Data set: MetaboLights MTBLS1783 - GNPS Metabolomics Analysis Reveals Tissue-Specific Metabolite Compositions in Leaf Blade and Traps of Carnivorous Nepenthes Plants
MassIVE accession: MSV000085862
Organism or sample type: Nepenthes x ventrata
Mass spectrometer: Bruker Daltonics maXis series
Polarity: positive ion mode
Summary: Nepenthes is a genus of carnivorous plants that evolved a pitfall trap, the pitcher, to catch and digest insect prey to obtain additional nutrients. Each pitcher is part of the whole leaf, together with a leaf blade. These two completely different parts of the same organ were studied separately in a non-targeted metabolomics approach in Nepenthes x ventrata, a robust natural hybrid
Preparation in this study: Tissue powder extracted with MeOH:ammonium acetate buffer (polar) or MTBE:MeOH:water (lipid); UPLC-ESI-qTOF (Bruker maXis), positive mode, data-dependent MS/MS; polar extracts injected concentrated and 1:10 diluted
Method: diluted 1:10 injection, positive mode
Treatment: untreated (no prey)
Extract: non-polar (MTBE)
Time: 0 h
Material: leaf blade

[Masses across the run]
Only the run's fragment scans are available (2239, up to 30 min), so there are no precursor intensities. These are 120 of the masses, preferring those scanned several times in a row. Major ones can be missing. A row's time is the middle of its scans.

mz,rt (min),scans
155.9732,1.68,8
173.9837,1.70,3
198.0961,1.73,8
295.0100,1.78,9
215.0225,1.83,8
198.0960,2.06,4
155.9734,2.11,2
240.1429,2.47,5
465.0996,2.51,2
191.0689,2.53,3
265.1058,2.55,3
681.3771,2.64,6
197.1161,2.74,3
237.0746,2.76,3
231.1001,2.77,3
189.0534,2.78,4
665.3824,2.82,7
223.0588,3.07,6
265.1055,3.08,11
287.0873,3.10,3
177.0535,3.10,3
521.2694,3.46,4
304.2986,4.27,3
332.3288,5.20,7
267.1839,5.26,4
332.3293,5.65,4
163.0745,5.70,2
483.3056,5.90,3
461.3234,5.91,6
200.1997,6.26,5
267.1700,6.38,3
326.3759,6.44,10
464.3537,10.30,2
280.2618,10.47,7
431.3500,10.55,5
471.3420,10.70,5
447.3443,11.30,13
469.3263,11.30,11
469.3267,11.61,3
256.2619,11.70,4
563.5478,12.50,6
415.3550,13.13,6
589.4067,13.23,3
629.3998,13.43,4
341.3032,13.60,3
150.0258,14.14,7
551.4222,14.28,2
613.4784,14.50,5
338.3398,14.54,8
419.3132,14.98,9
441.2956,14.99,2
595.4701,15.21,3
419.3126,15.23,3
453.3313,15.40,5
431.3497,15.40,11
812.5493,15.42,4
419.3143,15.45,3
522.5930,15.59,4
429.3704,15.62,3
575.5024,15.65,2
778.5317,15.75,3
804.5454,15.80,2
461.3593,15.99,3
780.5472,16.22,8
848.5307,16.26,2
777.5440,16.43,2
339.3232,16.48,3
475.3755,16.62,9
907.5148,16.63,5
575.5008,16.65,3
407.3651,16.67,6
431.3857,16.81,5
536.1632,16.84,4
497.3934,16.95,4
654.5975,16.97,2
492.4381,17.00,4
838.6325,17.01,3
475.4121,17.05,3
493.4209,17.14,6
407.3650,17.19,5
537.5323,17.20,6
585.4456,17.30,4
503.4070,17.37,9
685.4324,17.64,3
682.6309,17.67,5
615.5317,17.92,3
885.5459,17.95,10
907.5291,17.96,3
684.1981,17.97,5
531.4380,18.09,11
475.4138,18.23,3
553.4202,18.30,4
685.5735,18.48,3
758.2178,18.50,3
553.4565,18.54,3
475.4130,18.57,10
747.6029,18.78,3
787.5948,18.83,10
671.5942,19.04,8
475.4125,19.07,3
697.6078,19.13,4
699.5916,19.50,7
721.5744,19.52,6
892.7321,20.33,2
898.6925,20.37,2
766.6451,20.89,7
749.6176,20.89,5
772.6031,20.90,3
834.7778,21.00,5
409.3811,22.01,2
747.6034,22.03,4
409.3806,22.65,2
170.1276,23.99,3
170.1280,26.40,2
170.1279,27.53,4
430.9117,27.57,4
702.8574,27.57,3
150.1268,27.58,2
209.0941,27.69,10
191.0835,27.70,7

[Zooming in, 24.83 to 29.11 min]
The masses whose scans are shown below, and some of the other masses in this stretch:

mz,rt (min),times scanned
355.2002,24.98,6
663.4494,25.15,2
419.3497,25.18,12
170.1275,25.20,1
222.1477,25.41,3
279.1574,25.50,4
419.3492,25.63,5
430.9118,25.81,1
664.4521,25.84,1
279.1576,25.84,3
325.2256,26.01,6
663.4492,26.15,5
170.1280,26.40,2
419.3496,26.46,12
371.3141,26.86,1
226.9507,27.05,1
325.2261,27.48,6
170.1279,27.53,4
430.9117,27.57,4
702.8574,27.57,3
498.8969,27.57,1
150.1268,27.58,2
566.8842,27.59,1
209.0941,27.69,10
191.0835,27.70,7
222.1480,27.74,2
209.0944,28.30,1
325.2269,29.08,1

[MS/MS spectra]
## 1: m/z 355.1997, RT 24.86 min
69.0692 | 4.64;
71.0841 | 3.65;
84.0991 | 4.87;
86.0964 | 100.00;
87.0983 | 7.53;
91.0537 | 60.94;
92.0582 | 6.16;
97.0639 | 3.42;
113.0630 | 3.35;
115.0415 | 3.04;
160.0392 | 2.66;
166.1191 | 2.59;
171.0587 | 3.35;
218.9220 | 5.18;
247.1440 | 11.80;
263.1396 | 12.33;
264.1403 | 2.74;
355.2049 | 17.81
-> Ranked ion formulas (unconfirmed): C21H27N2O3+ 0.83. The first would be C21H26N2O3 as [M+H]+. Under C21H27N2O3+: assigned product ions: 91.0537 C7H7+, 86.0964 C5H12N+.

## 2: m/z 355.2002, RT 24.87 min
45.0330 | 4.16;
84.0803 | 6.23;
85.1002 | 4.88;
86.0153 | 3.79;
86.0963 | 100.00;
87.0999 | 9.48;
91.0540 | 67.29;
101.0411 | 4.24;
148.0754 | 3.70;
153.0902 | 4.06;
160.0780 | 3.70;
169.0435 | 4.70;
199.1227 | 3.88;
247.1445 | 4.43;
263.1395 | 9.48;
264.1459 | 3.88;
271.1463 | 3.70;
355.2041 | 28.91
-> Low-mass fragments fit 91.0540 C7H7+, 86.0963 C5H12N+, 84.0803 C5H10N+. Possible markers: 91.0540 (benzyl or tropylium), 86.0963 (leucine or isoleucine immonium). Ranked ion formulas (unconfirmed): C21H27N2O3+ 0.49.

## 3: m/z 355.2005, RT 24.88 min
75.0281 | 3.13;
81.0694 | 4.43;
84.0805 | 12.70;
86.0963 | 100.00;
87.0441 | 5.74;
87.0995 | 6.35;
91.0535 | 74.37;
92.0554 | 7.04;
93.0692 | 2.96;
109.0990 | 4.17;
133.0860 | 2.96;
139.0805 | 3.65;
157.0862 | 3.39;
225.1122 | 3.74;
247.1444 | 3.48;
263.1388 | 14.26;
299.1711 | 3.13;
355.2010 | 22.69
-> Low-mass fragments fit 91.0535 C7H7+, 87.0441 C4H7O2+, 86.0963 C5H12N+, 84.0805 C5H10N+. Possible markers: 91.0535 (benzyl or tropylium), 86.0963 (leucine or isoleucine immonium). Ranked ion formulas (unconfirmed): C21H27N2O3+ 0.25.

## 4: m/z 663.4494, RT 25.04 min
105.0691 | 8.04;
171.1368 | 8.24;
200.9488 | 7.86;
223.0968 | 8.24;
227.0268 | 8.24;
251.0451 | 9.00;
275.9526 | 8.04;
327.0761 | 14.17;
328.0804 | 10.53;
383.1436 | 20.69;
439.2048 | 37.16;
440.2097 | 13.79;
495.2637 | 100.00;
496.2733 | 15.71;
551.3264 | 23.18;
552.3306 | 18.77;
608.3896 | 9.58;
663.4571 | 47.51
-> Likely formula C42H63O4P ([M+H]+, ion C42H64O4P+).
Chance of each structure for C42H63O4P [M+H]+: Tris(2,4-di-tert-butylphenyl)phosphate, CC(C)(C)c1ccc(OP(=O)(Oc2ccc(C(C)(C)C)cc2C(C)(C)C)Oc2ccc(C(C)(C)C)cc2C(C)(C)C)c(C(C)(C)C)c1 32%; other 68%

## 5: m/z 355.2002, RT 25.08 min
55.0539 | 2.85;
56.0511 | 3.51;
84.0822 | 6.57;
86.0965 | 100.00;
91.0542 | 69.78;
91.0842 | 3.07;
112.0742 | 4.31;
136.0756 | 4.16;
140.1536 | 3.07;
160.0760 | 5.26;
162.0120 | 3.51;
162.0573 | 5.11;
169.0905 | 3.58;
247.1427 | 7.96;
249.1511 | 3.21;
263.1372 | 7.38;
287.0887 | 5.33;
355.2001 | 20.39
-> Low-mass fragments fit 91.0542 C7H7+, 86.0965 C5H12N+. Possible markers: 91.0542 (benzyl or tropylium), 86.0965 (leucine or isoleucine immonium). Ranked ion formulas (unconfirmed): C21H27N2O3+ 0.44.

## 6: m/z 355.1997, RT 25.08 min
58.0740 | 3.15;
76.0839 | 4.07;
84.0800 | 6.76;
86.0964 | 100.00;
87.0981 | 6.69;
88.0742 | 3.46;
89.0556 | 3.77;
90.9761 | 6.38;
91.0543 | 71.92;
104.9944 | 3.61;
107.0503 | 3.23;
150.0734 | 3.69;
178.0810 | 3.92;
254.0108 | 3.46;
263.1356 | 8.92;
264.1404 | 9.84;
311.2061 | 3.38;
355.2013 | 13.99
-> Low-mass fragments fit 91.0543 C7H7+, 86.0964 C5H12N+, 84.0800 C5H10N+. Possible markers: 91.0543 (benzyl or tropylium), 86.0964 (leucine or isoleucine immonium).

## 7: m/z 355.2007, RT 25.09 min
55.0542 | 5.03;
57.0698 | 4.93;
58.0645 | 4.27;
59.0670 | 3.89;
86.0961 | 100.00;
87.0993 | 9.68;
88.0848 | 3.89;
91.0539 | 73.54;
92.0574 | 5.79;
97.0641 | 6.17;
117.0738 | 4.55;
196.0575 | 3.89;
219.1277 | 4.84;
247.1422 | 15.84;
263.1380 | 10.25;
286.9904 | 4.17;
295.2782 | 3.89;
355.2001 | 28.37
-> Low-mass fragments fit 91.0539 C7H7+, 86.0961 C5H12N+, 55.0542 C4H7+. Possible markers: 91.0539 (benzyl or tropylium), 86.0961 (leucine or isoleucine immonium). Ranked ion formulas (unconfirmed): C21H27N2O3+ 0.16.

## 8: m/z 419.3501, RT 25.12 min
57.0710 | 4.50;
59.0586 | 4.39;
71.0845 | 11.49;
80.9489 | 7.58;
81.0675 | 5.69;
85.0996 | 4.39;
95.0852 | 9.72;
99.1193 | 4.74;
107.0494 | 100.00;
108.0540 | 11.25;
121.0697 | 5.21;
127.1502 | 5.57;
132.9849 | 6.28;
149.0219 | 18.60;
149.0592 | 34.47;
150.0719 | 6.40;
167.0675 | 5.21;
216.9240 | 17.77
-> Likely formula C27H46O3 ([M+H]+, ion C27H47O3+). A better scan would help confirm this.
Chance of each structure for C27H46O3 [M+H]+: octadecyl 3-(4-hydroxyphenyl)propanoate, CCCCCCCCCCCCCCCCCCOC(=O)CCc1ccc(O)cc1 30%; 3-(4-octadecoxyphenyl)propanoic acid, CCCCCCCCCCCCCCCCCCOc1ccc(CCC(=O)O)cc1 3%; other 67%

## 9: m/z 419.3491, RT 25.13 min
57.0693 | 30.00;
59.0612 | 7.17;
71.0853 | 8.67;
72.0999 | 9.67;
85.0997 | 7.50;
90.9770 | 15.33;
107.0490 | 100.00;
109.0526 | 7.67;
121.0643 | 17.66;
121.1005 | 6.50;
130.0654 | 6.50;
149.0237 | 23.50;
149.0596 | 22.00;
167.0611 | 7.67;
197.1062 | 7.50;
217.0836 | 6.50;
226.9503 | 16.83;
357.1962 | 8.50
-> Peaks explained: 149.0596 C9H9O2+, 107.0490 C7H7O+, 57.0693 C4H9+. Likely formula C27H46O3 ([M+H]+, ion C27H47O3+).
Chance of each structure for C27H46O3 [M+H]+: octadecyl 3-(4-hydroxyphenyl)propanoate, CCCCCCCCCCCCCCCCCCOC(=O)CCc1ccc(O)cc1 34%; 3-(4-octadecoxyphenyl)propanoic acid, CCCCCCCCCCCCCCCCCCOc1ccc(CCC(=O)O)cc1 4%; other 62%

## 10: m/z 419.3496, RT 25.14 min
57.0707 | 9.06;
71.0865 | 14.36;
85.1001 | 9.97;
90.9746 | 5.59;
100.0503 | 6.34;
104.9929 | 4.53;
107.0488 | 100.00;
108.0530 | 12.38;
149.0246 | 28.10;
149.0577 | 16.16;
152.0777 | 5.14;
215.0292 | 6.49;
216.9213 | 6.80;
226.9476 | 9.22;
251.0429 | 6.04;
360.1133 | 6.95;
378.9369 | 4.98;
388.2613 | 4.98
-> The ion is C27H47O3+. A better scan would help confirm this.
Chance of each structure for C27H46O3 [M+H]+: octadecyl 3-(4-hydroxyphenyl)propanoate, CCCCCCCCCCCCCCCCCCOC(=O)CCc1ccc(O)cc1 19%; 3-(4-hydroxyphenyl)propyl octadecanoate, CCCCCCCCCCCCCCCCCC(=O)OCCCc1ccc(O)cc1 3%; other 78%

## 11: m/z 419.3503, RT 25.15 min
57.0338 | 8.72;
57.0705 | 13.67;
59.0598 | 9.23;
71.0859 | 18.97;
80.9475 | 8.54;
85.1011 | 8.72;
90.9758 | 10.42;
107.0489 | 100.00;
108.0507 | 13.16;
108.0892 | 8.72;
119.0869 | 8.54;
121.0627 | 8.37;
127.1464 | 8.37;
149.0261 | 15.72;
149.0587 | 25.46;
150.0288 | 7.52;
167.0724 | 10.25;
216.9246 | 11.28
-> The ion is C27H47O3+. A better scan would help confirm this.

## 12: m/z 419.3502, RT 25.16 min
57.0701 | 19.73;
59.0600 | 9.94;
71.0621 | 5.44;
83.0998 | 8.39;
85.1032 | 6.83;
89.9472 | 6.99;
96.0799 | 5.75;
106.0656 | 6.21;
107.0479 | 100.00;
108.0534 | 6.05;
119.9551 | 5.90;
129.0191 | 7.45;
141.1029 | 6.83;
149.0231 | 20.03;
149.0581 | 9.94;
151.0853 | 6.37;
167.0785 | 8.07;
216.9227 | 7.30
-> Likely formula C27H46O3 ([M+H]+, ion C27H47O3+). A better scan would help confirm this.
Chance of each structure for C27H46O3 [M+H]+: octadecyl 3-(4-hydroxyphenyl)propanoate, CCCCCCCCCCCCCCCCCCOC(=O)CCc1ccc(O)cc1 30%; 3-(4-octadecoxyphenyl)propanoic acid, CCCCCCCCCCCCCCCCCCOc1ccc(CCC(=O)O)cc1 3%; other 67%

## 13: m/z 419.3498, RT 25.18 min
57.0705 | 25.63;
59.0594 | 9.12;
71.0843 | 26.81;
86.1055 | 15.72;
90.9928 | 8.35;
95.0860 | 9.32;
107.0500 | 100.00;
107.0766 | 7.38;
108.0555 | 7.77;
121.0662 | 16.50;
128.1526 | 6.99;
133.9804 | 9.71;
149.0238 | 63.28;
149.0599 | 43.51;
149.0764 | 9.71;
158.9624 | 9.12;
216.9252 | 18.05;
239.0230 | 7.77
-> The ion is C27H47O3+. A better scan would help confirm this.

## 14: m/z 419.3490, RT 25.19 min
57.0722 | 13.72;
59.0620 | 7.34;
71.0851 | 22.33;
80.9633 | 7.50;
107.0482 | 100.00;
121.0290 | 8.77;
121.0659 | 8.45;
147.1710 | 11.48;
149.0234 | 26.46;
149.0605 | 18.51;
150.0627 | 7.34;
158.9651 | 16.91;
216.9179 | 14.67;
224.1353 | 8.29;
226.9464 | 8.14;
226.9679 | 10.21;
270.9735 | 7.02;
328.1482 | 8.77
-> The ion is C27H47O3+. A better scan would help confirm this.

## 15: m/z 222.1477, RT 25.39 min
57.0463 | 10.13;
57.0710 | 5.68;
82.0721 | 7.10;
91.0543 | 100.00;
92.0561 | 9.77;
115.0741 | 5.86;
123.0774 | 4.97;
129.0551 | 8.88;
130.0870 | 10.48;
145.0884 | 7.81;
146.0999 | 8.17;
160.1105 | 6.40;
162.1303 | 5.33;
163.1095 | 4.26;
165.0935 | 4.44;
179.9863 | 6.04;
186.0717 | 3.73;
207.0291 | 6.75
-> The ion is C13H20NO2+.

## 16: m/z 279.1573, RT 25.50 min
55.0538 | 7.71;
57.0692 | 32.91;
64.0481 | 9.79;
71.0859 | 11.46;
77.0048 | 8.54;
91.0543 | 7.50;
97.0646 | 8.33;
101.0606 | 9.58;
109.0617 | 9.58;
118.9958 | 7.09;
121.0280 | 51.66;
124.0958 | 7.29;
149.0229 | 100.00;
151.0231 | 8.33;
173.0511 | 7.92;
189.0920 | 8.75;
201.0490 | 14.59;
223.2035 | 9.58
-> Likely formula C16H22O4 ([M+H]+, ion C16H23O4+). Likely class: Benzene and substituted derivatives.
Chance of each structure for C16H22O4 [M+H]+: Octyl hydrogen phthalate, CCCCCCCCOC(=O)c1ccccc1C(=O)O 19%; Diisobutyl phthalate, CC(C)COC(=O)c1ccccc1C(=O)OCC(C)C 7%; Dibutyl phthalate, CCCCOC(=O)c1ccccc1C(=O)OCCCC 5%; other 69%

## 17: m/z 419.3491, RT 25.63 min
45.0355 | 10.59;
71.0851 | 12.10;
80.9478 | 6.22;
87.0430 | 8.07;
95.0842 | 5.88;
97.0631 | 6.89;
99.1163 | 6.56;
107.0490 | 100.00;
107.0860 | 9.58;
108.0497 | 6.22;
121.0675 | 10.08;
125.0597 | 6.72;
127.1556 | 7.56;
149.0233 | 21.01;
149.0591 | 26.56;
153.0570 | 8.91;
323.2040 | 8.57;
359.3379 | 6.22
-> The ion is C27H47O3+.
Chance of each structure for C27H46O3 [M+H]+: 21-(4-hydroxyphenyl)henicosanoic acid, O=C(O)CCCCCCCCCCCCCCCCCCCCc1ccc(O)cc1 13%; octadecyl 3-(4-hydroxyphenyl)propanoate, CCCCCCCCCCCCCCCCCCOC(=O)CCc1ccc(O)cc1 5%; 3-(4-hydroxyphenyl)propyl octadecanoate, CCCCCCCCCCCCCCCCCC(=O)OCCCc1ccc(O)cc1 3%; other 79%

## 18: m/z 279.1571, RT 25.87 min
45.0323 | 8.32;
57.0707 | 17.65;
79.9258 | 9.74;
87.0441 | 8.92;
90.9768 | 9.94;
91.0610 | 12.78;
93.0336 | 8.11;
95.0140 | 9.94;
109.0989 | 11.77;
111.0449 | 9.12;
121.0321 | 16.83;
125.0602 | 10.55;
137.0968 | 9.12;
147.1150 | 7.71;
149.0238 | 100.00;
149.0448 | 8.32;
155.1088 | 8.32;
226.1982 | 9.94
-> Likely formula C16H22O4 ([M+H]+, ion C16H23O4+).
Chance of each structure for C16H22O4 [M+H]+: Diisobutyl phthalate, CC(C)COC(=O)c1ccccc1C(=O)OCC(C)C 10%; Octyl hydrogen phthalate, CCCCCCCCOC(=O)c1ccccc1C(=O)O 4%; Dibutyl phthalate, CCCCOC(=O)c1ccccc1C(=O)OCCCC 4%; other 82%

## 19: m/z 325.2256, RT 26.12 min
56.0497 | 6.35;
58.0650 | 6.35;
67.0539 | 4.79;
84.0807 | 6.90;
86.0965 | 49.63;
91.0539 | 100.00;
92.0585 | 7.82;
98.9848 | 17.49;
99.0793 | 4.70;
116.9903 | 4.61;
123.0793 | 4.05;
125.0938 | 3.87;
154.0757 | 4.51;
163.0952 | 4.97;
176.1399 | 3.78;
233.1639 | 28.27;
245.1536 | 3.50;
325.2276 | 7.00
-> Diagnostic: 91.0539 benzyl/tropylium. C21H29N2O, [M]+: Denatonium or an isomer (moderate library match). CC[N+](CC)(CC(=O)Nc1c(C)cccc1C)Cc1ccccc1. Compound class: Organic acids and derivatives > Carboxylic acids and derivatives.

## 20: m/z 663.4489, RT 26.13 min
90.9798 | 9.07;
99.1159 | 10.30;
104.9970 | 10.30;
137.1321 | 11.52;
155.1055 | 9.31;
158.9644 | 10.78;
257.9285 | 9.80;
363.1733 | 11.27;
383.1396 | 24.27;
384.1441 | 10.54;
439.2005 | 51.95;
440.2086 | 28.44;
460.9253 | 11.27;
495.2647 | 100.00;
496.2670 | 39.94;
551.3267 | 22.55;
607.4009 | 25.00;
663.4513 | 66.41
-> Peaks explained: 551.3267 C34H48O4P+, 495.2647 C30H40O4P+, 439.2005 C26H32O4P+, 383.1396 C22H24O4P+. Likely formula C42H63O4P ([M+H]+, ion C42H64O4P+).
Chance of each structure for C42H63O4P [M+H]+: Tris(2,4-di-tert-butylphenyl)phosphate, CC(C)(C)c1ccc(OP(=O)(Oc2ccc(C(C)(C)C)cc2C(C)(C)C)Oc2ccc(C(C)(C)C)cc2C(C)(C)C)c(C(C)(C)C)c1 22%; other 78%

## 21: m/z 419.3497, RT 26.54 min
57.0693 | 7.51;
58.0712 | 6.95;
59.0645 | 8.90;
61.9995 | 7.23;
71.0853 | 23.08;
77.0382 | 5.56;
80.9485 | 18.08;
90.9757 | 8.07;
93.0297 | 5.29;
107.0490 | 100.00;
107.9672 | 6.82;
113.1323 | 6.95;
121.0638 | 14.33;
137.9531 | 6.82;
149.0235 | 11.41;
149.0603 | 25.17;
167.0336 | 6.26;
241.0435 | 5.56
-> Likely formula C27H46O3 ([M+H]+, ion C27H47O3+).
Chance of each structure for C27H46O3 [M+H]+: octadecyl 3-(4-hydroxyphenyl)propanoate, CCCCCCCCCCCCCCCCCCOC(=O)CCc1ccc(O)cc1 51%; other 49%

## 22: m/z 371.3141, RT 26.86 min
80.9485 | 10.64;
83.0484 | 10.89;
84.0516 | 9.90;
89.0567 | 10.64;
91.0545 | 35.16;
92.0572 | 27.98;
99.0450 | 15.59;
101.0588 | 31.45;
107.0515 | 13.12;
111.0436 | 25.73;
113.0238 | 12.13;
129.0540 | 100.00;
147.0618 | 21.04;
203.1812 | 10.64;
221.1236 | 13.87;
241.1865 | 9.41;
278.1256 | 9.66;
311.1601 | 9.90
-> The ion is C22H43O4+.

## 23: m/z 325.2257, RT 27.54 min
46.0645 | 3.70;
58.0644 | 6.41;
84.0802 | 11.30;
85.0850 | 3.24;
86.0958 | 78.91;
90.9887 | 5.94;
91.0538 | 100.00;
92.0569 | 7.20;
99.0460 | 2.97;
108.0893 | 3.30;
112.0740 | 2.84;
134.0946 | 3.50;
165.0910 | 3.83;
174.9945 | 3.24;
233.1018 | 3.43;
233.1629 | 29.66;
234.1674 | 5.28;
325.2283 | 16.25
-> Putatively Denatonium (C21H29N2O, [M]+): CC[N+](CC)(CC(=O)Nc1c(C)cccc1C)Cc1ccccc1

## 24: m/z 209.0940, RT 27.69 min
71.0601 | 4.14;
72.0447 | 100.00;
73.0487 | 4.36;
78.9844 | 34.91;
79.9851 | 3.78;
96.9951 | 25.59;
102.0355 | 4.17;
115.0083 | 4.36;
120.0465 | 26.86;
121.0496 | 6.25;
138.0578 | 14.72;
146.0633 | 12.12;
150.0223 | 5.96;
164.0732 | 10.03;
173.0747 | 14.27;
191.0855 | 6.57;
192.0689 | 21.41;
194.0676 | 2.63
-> Likely formula C7H16N2O3S ([M+H]+, ion C7H17N2O3S+).

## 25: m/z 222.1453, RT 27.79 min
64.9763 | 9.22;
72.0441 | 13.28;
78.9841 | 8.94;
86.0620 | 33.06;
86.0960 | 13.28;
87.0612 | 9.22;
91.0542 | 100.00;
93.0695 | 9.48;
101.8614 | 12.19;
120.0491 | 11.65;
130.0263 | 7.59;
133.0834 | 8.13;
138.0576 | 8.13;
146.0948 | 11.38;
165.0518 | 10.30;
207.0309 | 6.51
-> Low-mass fragments fit 86.0960 C5H12N+, 72.0441 C3H6NO+.

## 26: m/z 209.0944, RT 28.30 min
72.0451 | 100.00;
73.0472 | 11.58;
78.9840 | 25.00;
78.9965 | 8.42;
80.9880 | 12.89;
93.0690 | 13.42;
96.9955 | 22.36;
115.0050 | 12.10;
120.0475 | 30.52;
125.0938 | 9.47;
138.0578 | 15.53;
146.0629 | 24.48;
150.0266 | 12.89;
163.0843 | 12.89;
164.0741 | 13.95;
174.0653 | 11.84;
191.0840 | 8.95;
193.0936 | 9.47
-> Likely formula C7H16N2O3S ([M+H]+, ion C7H17N2O3S+).

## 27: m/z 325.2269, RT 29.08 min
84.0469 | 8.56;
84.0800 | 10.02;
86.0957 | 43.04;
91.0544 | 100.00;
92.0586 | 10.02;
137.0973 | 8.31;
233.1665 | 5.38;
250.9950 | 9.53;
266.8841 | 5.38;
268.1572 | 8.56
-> Peaks explained: 91.0544 C7H7+, 86.0957 C5H12N+, 84.0800 C5H10N+. [M]+ of C21H29N2O, probably Denatonium, CC[N+](CC)(CC(=O)Nc1c(C)cccc1C)Cc1ccccc1. Likely class: Carboxylic acids and derivatives.
Chance of each structure for C21H29N2O [M]+: Denatonium, CC[N+](CC)(CC(=O)Nc1c(C)cccc1C)Cc1ccccc1 83%; other 17%

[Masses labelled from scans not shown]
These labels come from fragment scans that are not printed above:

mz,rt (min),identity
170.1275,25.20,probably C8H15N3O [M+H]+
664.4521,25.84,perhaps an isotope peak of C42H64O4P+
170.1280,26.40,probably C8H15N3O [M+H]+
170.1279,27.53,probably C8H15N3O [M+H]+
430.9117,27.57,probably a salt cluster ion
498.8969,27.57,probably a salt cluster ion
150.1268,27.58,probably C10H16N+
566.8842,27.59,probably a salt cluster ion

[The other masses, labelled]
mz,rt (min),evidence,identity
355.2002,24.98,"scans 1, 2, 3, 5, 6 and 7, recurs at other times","not assigned (perhaps background, or a peak's tail)"
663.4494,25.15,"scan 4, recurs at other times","probably C42H63O4P [M+H]+ (perhaps background, or a peak's tail)"
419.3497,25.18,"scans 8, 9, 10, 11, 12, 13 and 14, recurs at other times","probably C27H46O3 [M+H]+ (perhaps background, or a peak's tail)"
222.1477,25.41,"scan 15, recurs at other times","C13H20NO2+ (perhaps background, or a peak's tail)"
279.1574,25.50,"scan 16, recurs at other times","probably C16H22O4 [M+H]+ (perhaps background, or a peak's tail)"
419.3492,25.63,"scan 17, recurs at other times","C27H47O3+ (perhaps background, or a peak's tail)"
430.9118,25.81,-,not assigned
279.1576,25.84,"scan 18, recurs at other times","probably C16H22O4 [M+H]+ (perhaps background, or a peak's tail)"
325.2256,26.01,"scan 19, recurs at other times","tentatively Denatonium or an isomer, C21H29N2O [M]+, usually a lab contaminant (perhaps background, or a peak's tail)"
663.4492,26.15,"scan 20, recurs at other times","probably C42H63O4P [M+H]+ (perhaps background, or a peak's tail)"
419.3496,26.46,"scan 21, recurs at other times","probably C27H46O3 [M+H]+ (perhaps background, or a peak's tail)"
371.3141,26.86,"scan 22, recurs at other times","C22H43O4+ (perhaps background, or a peak's tail)"
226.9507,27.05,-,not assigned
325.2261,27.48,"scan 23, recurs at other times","putatively Denatonium, C21H29N2O [M]+, usually a lab contaminant (perhaps background, or a peak's tail)"
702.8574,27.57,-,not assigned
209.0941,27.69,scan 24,probably C7H16N2O3S [M+H]+
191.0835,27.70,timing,probably [M+H-H2O]+ of the molecule that gives 209.0941 (C7H16N2O3S)
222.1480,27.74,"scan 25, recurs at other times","not assigned (perhaps background, or a peak's tail)"
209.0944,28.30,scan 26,probably C7H16N2O3S [M+H]+
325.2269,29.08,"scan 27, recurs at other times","likely Denatonium, C21H29N2O [M]+, usually a lab contaminant (perhaps background, or a peak's tail)"

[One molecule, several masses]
- At 27.69 min, 2 masses probably come from one molecule, C7H16N2O3S: 209.0941 [M+H]+ and 191.0835 [M+H-H2O]+.